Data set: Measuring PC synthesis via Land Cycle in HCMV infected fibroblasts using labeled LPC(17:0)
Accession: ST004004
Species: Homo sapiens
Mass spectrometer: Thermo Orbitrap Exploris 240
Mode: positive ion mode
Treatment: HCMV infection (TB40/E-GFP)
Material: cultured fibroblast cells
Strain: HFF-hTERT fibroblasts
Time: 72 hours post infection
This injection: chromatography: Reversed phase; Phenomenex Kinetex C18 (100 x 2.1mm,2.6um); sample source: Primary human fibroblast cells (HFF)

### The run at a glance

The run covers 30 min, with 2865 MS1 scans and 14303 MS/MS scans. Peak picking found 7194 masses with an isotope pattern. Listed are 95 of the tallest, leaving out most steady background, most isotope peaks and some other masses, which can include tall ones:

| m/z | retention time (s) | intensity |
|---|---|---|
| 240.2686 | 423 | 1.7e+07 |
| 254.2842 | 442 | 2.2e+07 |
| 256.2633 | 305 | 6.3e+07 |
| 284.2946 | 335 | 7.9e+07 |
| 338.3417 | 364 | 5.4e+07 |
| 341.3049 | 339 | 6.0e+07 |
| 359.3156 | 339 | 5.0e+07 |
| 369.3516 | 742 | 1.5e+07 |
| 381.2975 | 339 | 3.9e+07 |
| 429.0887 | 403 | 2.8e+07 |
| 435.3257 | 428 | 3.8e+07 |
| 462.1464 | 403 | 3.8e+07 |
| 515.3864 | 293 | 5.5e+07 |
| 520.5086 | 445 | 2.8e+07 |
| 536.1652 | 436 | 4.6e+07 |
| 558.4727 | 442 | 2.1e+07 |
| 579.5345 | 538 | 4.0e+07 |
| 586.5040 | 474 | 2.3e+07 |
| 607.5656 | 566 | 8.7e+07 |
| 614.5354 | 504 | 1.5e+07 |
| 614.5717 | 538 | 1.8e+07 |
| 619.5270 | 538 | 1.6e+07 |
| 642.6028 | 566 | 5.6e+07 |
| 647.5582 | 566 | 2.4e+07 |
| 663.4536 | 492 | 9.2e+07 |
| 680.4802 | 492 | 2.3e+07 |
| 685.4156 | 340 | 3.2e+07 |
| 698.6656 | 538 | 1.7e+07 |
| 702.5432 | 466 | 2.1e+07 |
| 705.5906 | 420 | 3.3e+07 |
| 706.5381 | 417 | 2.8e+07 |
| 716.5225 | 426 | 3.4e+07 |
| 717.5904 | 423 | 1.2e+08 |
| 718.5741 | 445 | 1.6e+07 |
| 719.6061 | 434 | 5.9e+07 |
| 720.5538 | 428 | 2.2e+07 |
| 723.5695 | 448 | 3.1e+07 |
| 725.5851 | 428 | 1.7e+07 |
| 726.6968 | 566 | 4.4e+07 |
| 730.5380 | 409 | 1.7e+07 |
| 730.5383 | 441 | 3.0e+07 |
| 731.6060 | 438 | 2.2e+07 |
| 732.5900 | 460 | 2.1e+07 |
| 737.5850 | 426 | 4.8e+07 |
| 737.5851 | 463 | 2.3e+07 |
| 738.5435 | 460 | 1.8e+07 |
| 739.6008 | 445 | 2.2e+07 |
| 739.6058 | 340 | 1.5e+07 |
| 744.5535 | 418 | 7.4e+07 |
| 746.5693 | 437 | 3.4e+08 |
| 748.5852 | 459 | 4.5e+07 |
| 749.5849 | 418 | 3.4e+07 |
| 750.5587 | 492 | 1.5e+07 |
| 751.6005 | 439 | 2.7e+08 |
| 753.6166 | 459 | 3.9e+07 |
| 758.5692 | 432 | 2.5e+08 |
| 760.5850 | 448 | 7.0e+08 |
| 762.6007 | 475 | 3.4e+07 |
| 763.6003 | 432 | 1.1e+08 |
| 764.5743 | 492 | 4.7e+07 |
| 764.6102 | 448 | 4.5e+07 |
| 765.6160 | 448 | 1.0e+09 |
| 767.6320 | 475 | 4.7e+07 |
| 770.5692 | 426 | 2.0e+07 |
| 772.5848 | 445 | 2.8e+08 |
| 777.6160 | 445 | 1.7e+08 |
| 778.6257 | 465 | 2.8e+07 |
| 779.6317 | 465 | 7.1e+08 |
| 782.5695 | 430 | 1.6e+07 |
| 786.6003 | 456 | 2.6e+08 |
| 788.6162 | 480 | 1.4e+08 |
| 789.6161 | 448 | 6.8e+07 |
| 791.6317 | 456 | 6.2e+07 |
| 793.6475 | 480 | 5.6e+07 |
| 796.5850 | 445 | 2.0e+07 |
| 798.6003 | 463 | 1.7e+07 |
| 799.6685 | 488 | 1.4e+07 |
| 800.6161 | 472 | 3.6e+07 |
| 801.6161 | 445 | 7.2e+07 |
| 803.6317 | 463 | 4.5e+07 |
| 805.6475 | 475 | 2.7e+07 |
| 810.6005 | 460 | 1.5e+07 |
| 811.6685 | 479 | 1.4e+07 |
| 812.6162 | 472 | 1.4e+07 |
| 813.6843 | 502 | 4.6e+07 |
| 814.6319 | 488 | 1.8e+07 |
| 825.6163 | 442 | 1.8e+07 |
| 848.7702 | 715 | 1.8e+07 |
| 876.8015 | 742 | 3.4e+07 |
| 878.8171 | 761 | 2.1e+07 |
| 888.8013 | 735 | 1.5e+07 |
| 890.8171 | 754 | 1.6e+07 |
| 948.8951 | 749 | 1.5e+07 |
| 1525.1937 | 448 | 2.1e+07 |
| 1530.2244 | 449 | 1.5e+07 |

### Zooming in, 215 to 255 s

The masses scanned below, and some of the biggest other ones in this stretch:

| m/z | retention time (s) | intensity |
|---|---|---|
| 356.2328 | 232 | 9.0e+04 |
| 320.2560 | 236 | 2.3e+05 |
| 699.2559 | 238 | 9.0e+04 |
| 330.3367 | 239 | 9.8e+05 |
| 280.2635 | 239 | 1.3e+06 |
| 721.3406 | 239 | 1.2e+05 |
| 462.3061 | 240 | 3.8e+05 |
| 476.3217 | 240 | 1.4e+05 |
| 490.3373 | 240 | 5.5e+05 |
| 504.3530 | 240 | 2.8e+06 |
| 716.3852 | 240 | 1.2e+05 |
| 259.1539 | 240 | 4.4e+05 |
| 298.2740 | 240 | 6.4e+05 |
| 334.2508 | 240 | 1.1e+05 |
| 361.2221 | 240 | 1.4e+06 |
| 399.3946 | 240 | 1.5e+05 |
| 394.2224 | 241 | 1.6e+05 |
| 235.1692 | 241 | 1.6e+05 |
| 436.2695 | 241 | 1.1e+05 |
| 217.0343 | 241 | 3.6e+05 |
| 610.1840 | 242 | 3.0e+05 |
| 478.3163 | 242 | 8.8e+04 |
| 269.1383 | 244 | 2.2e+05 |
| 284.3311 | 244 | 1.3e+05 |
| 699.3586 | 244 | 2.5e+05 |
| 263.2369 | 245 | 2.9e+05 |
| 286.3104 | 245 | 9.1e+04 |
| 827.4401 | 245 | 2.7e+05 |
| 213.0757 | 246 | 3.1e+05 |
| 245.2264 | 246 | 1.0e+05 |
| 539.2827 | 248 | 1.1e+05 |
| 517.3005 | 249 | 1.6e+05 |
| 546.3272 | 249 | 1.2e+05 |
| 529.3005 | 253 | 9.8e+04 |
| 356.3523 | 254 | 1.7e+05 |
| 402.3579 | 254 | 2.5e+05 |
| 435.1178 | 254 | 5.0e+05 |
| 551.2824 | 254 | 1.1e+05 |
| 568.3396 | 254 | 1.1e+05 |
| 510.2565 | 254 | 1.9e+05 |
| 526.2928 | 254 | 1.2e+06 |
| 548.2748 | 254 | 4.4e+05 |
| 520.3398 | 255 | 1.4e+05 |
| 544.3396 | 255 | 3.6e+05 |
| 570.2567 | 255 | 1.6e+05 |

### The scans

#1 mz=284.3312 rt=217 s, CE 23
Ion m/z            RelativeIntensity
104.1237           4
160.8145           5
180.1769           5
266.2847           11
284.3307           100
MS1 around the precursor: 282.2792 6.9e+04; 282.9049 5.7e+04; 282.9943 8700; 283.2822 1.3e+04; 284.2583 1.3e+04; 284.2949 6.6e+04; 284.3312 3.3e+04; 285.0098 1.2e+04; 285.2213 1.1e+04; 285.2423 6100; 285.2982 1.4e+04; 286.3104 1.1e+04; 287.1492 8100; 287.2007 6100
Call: Tentative composition C19H42N+. The spectrum may be mixed.

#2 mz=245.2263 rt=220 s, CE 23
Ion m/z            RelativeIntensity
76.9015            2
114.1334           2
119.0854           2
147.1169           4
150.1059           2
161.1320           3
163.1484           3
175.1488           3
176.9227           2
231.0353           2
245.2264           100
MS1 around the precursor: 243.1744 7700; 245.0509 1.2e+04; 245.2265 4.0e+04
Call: Tentative composition C18H29+.
Peak assignments: 119.0854 = C9H11+; 147.1169 = C11H15+ (loss of C7H14); 161.1320 = C12H17+ (loss of C6H12); 163.1484 = C12H19+ (loss of C6H10); 175.1488 = C13H19+ (loss of C5H10); 245.2264 = C18H29+ (precursor)

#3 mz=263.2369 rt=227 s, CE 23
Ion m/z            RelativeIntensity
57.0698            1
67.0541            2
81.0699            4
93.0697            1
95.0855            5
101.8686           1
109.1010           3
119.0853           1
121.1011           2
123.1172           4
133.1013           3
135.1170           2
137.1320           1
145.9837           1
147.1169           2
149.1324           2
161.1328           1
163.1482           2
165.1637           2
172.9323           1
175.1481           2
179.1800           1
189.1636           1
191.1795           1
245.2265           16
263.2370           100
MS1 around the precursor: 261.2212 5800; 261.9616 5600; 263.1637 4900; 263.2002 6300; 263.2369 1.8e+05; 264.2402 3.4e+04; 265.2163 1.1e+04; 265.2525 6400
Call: Composition C18H31O+; not identified further. Likely class: Fatty Acyls.
Peak assignments: 57.0698 = C4H9+; 67.0541 = C5H7+; 81.0699 = C6H9+; 93.0697 = C7H9+; 95.0855 = C7H11+; 109.1010 = C8H13+; 119.0853 = C9H11+; 121.1011 = C9H13+; 123.1172 = C9H15+; 133.1013 = C10H13+; 135.1170 = C10H15+; 137.1320 = C10H17+; 147.1169 = C11H15+; 149.1324 = C11H17+; 161.1328 = C12H17+; 163.1482 = C12H19+; 165.1637 = C12H21+ (loss of C6H10O); 175.1481 = C13H19+ (loss of C5H12O); 179.1800 = C13H23+ (loss of C5H8O); 189.1636 = C14H21+ (loss of C4H10O); 191.1795 = C14H23+ (loss of C4H8O); 245.2265 = C18H29+ (loss of H2O); 263.2370 = C18H31O+ (precursor)

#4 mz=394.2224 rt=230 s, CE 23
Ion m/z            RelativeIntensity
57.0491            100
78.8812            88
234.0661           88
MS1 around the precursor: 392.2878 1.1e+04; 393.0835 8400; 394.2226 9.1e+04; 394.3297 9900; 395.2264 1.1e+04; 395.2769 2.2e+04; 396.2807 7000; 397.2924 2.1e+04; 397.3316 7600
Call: Tentative composition C21H32NO6+. This ion alone may not settle the call.

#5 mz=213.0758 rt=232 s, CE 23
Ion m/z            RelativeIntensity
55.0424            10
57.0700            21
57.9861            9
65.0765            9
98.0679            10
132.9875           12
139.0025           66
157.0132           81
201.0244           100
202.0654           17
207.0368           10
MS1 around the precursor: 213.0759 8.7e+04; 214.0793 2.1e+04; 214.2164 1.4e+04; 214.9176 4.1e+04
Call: C10H13O5+; most likely C10H12O5 as [M+H]+. No structure assigned. Likely class: Furans. This scan alone may not settle the call.
Peak assignments: 57.0700 = C4H9+; 157.0132 = C6H5O5+ (loss of C4H8)
Ranked candidates for C10H12O5 [M+H]+: 2-butoxycarbonylfuran-3-carboxylic acid, CCCCOC(=O)c1occc1C(=O)O, p=8%; 3-butoxycarbonylfuran-2-carboxylic acid, CCCCOC(=O)c1ccoc1C(=O)O, p=3%; not listed, p=89%

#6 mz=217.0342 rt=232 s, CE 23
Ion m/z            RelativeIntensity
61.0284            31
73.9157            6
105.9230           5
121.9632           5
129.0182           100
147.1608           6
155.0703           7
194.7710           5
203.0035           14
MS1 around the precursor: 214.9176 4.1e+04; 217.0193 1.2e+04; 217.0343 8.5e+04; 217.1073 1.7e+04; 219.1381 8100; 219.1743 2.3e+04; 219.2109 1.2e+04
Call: Tentative composition C8H9O7+. This spectrum alone may not be enough to confirm it.
Peak assignments: 61.0284 = C2H5O2+; 129.0182 = C5H5O4+ (loss of C3H4O3)
Ranked candidates for C8H10O8 [M+H-H2O]+: Citric acid acetate, CC(=O)OC(CC(=O)O)(CC(=O)O)C(=O)O, p=7%; Acetyl citrate, CC(=O)OC(=O)CC(O)(CC(=O)O)C(=O)O, p=6%; 3-acetyloxycarbonyl-3-hydroxypentanedioic acid, CC(=O)OC(=O)C(O)(CC(=O)O)CC(=O)O, p=3%; not listed, p=84%

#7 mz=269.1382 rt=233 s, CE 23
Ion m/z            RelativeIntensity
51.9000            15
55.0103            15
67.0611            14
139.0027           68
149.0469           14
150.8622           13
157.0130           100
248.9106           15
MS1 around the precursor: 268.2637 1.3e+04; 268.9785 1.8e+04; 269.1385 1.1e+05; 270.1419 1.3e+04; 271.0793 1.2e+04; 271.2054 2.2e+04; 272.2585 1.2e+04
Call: Composition C14H21O5+; not identified further. This scan alone may not settle the call.
Peak assignments: 157.0130 = C6H5O5+

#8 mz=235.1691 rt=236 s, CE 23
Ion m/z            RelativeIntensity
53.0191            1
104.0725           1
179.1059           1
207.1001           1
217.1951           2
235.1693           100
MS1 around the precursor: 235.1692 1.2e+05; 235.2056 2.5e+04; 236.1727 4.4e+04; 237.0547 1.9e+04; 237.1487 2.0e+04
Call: Tentative composition C15H23O2+. This scan alone may not settle the call.

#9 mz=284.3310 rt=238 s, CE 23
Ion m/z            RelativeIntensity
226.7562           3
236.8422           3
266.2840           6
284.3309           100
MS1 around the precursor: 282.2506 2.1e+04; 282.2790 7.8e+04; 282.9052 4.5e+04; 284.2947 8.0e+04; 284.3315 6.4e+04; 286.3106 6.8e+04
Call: Tentative composition C19H42N+. The spectrum may be mixed.

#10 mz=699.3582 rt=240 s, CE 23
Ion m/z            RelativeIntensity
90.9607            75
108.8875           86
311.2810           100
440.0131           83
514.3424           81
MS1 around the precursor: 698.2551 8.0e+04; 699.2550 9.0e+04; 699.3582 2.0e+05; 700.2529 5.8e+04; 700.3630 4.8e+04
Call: Tentative composition C35H55O14+. This ion alone may not settle the call. Much of the strong signal is not assigned to this ion.

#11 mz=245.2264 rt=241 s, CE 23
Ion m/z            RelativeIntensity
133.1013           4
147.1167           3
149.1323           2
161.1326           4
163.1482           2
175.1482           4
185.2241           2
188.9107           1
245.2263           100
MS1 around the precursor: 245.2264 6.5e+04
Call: This mass peaks at the same time as that of scan 3, and together they fit one molecule, C18H30O, as [M+H]+ there and [M+H-H2O]+ here. So this ion is probably C18H29+.
Peak assignments: 133.1013 = C10H13+; 147.1167 = C11H15+ (loss of C7H14); 149.1323 = C11H17+ (loss of C7H12); 161.1326 = C12H17+ (loss of C6H12); 163.1482 = C12H19+ (loss of C6H10); 175.1482 = C13H19+ (loss of C5H10); 245.2263 = C18H29+ (precursor)

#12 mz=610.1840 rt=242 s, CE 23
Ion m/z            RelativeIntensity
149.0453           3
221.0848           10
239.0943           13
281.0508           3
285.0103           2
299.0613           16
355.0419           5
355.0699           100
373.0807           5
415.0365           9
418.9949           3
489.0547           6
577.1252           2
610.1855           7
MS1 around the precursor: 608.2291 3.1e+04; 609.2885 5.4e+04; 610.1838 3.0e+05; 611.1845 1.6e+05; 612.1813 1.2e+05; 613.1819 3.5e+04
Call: Reads as siloxane background ion.

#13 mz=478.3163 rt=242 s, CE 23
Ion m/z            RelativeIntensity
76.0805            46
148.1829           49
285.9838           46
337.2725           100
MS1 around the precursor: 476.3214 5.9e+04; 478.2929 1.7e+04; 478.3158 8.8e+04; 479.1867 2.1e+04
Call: Tentative composition C27H44NO6+. Much of the strong signal is not assigned to this ion.

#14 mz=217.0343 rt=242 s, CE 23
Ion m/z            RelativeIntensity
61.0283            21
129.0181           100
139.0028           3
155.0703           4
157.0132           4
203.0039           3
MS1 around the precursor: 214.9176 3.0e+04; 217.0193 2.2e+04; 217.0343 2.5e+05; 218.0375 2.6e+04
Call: Composition C8H9O7+; not identified further.
Peak assignments: 61.0283 = C2H5O2+; 129.0181 = C5H5O4+ (loss of C3H4O3)

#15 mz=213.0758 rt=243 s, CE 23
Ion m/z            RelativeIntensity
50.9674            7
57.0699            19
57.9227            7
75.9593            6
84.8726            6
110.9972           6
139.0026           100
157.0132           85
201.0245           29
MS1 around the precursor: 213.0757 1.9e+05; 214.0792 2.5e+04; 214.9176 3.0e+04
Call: C10H13O5+; most likely C10H12O5 as [M+H]+. No structure assigned.
Peak assignments: 57.0699 = C4H9+; 157.0132 = C6H5O5+ (loss of C4H8)
Ranked candidates for C10H12O5 [M+H]+: 2-butoxycarbonylfuran-3-carboxylic acid, CCCCOC(=O)c1occc1C(=O)O, p=8%; 3-butoxycarbonylfuran-2-carboxylic acid, CCCCOC(=O)c1ccoc1C(=O)O, p=3%; not listed, p=89%

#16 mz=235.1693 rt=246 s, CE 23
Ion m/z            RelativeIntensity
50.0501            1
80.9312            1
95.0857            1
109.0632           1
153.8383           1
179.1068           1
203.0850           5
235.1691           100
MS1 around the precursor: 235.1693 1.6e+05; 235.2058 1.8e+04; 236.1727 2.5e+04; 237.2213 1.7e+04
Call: Tentative composition C15H23O2+.

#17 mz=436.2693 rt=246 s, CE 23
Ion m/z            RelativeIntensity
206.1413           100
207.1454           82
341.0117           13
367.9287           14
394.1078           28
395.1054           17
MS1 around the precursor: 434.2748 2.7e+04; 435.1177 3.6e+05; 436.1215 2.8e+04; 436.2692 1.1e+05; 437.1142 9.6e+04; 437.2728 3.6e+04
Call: Tentative composition C24H38NO6+. This scan alone may not settle the call.

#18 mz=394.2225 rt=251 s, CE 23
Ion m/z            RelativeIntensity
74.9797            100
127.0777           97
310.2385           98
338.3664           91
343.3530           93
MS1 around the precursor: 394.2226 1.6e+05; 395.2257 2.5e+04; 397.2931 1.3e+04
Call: Tentative composition C21H32NO6+. This ion alone may not settle the call.

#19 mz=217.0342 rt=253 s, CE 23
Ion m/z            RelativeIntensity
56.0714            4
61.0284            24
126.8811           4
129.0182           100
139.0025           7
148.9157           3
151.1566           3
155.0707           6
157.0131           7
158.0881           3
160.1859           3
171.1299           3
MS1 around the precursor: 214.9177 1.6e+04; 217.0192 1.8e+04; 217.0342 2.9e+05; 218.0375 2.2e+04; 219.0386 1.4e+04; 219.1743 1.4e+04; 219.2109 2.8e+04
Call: C8H9O7+; most likely C8H8O7 as [M+H]+. No structure assigned.
Peak assignments: 61.0284 = C2H5O2+; 129.0182 = C5H5O4+ (loss of C3H4O3); 157.0131 = C6H5O5+ (loss of C2H4O2)
Ranked candidates for C8H10O8 [M+H-H2O]+: Citric acid acetate, CC(=O)OC(CC(=O)O)(CC(=O)O)C(=O)O, p=10%; Acetyl citrate, CC(=O)OC(=O)CC(O)(CC(=O)O)C(=O)O, p=9%; 3-acetyloxycarbonyl-3-hydroxypentanedioic acid, CC(=O)OC(=O)C(O)(CC(=O)O)CC(=O)O, p=4%; not listed, p=77%

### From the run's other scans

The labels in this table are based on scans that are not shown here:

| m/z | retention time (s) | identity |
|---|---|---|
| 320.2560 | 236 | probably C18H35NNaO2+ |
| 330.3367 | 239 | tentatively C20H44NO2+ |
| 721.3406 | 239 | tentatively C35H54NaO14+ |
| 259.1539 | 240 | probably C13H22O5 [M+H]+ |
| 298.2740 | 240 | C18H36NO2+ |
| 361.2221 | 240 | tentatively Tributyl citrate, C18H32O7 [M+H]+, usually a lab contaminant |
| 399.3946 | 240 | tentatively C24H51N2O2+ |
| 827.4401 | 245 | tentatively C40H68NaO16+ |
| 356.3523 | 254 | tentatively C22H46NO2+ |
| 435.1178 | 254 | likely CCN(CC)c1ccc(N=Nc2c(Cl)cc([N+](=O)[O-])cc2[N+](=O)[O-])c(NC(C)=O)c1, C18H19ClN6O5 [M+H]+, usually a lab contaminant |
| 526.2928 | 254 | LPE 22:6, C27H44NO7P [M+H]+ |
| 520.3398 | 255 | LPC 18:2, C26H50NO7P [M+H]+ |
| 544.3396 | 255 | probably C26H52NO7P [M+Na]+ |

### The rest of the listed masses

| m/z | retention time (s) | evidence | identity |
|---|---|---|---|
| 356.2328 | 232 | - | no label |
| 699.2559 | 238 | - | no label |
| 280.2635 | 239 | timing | probably [M+NH4]+ of the molecule that gives 263.2369 (C18H30O) |
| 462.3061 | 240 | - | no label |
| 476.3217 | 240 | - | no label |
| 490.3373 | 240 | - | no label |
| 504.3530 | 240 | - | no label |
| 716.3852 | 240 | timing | probably [M+NH4]+ of the molecule that gives 721.3406 (tentatively C35H54O14) |
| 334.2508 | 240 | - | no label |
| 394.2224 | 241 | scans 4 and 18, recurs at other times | tentatively C21H32NO6+ (perhaps background, or a peak's tail) |
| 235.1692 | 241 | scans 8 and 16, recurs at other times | tentatively C15H23O2+ (perhaps background, or a peak's tail) |
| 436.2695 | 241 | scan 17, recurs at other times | tentatively C24H38NO6+ (perhaps background, or a peak's tail) |
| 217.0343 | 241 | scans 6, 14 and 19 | probably C8H8O7 [M+H]+ |
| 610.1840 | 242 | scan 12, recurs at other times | probably a siloxane background ion (perhaps background, or a peak's tail) |
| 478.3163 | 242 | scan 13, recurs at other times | tentatively C27H44NO6+ (the spectrum may be mixed) (perhaps background, or a peak's tail) |
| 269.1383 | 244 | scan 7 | probably C14H21O5+ |
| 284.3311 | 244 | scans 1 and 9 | tentatively C19H42N+ (the spectrum may be mixed) |
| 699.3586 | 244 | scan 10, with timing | probably [M+H]+ of the molecule that gives 721.3406 (tentatively C35H54O14) |
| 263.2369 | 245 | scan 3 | C18H31O+, which with 280.2635 and 245.2264 fits [M+H]+ of C18H30O |
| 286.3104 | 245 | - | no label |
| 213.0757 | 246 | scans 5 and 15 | probably C10H12O5 [M+H]+ |
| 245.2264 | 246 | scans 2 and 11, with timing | probably [M+H-H2O]+ of the molecule that gives 263.2369 (C18H30O) |
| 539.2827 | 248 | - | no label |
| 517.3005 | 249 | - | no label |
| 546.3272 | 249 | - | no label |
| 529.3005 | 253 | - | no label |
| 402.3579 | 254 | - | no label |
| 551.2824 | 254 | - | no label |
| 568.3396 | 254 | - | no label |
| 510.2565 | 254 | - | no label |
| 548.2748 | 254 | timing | probably [M+Na]+ of the molecule that gives 526.2928 (LPE 22:6) |
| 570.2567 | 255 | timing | probably [M+2Na-H]+ of the molecule that gives 526.2928 (LPE 22:6) |

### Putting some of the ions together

- At 239 s, 3 masses probably come from one molecule, C35H54O14: 721.3406 [M+Na]+, 699.3586 [M+H]+ and 716.3852 [M+NH4]+.
- At 245 s, 3 masses probably come from one molecule, C18H30O: 263.2369 [M+H]+, 280.2635 [M+NH4]+ and 245.2264 [M+H-H2O]+.
- At 254 s, 3 masses probably come from one molecule, LPE 22:6 (C27H44NO7P): 526.2928 [M+H]+, 548.2748 [M+Na]+ and 570.2567 [M+2Na-H]+.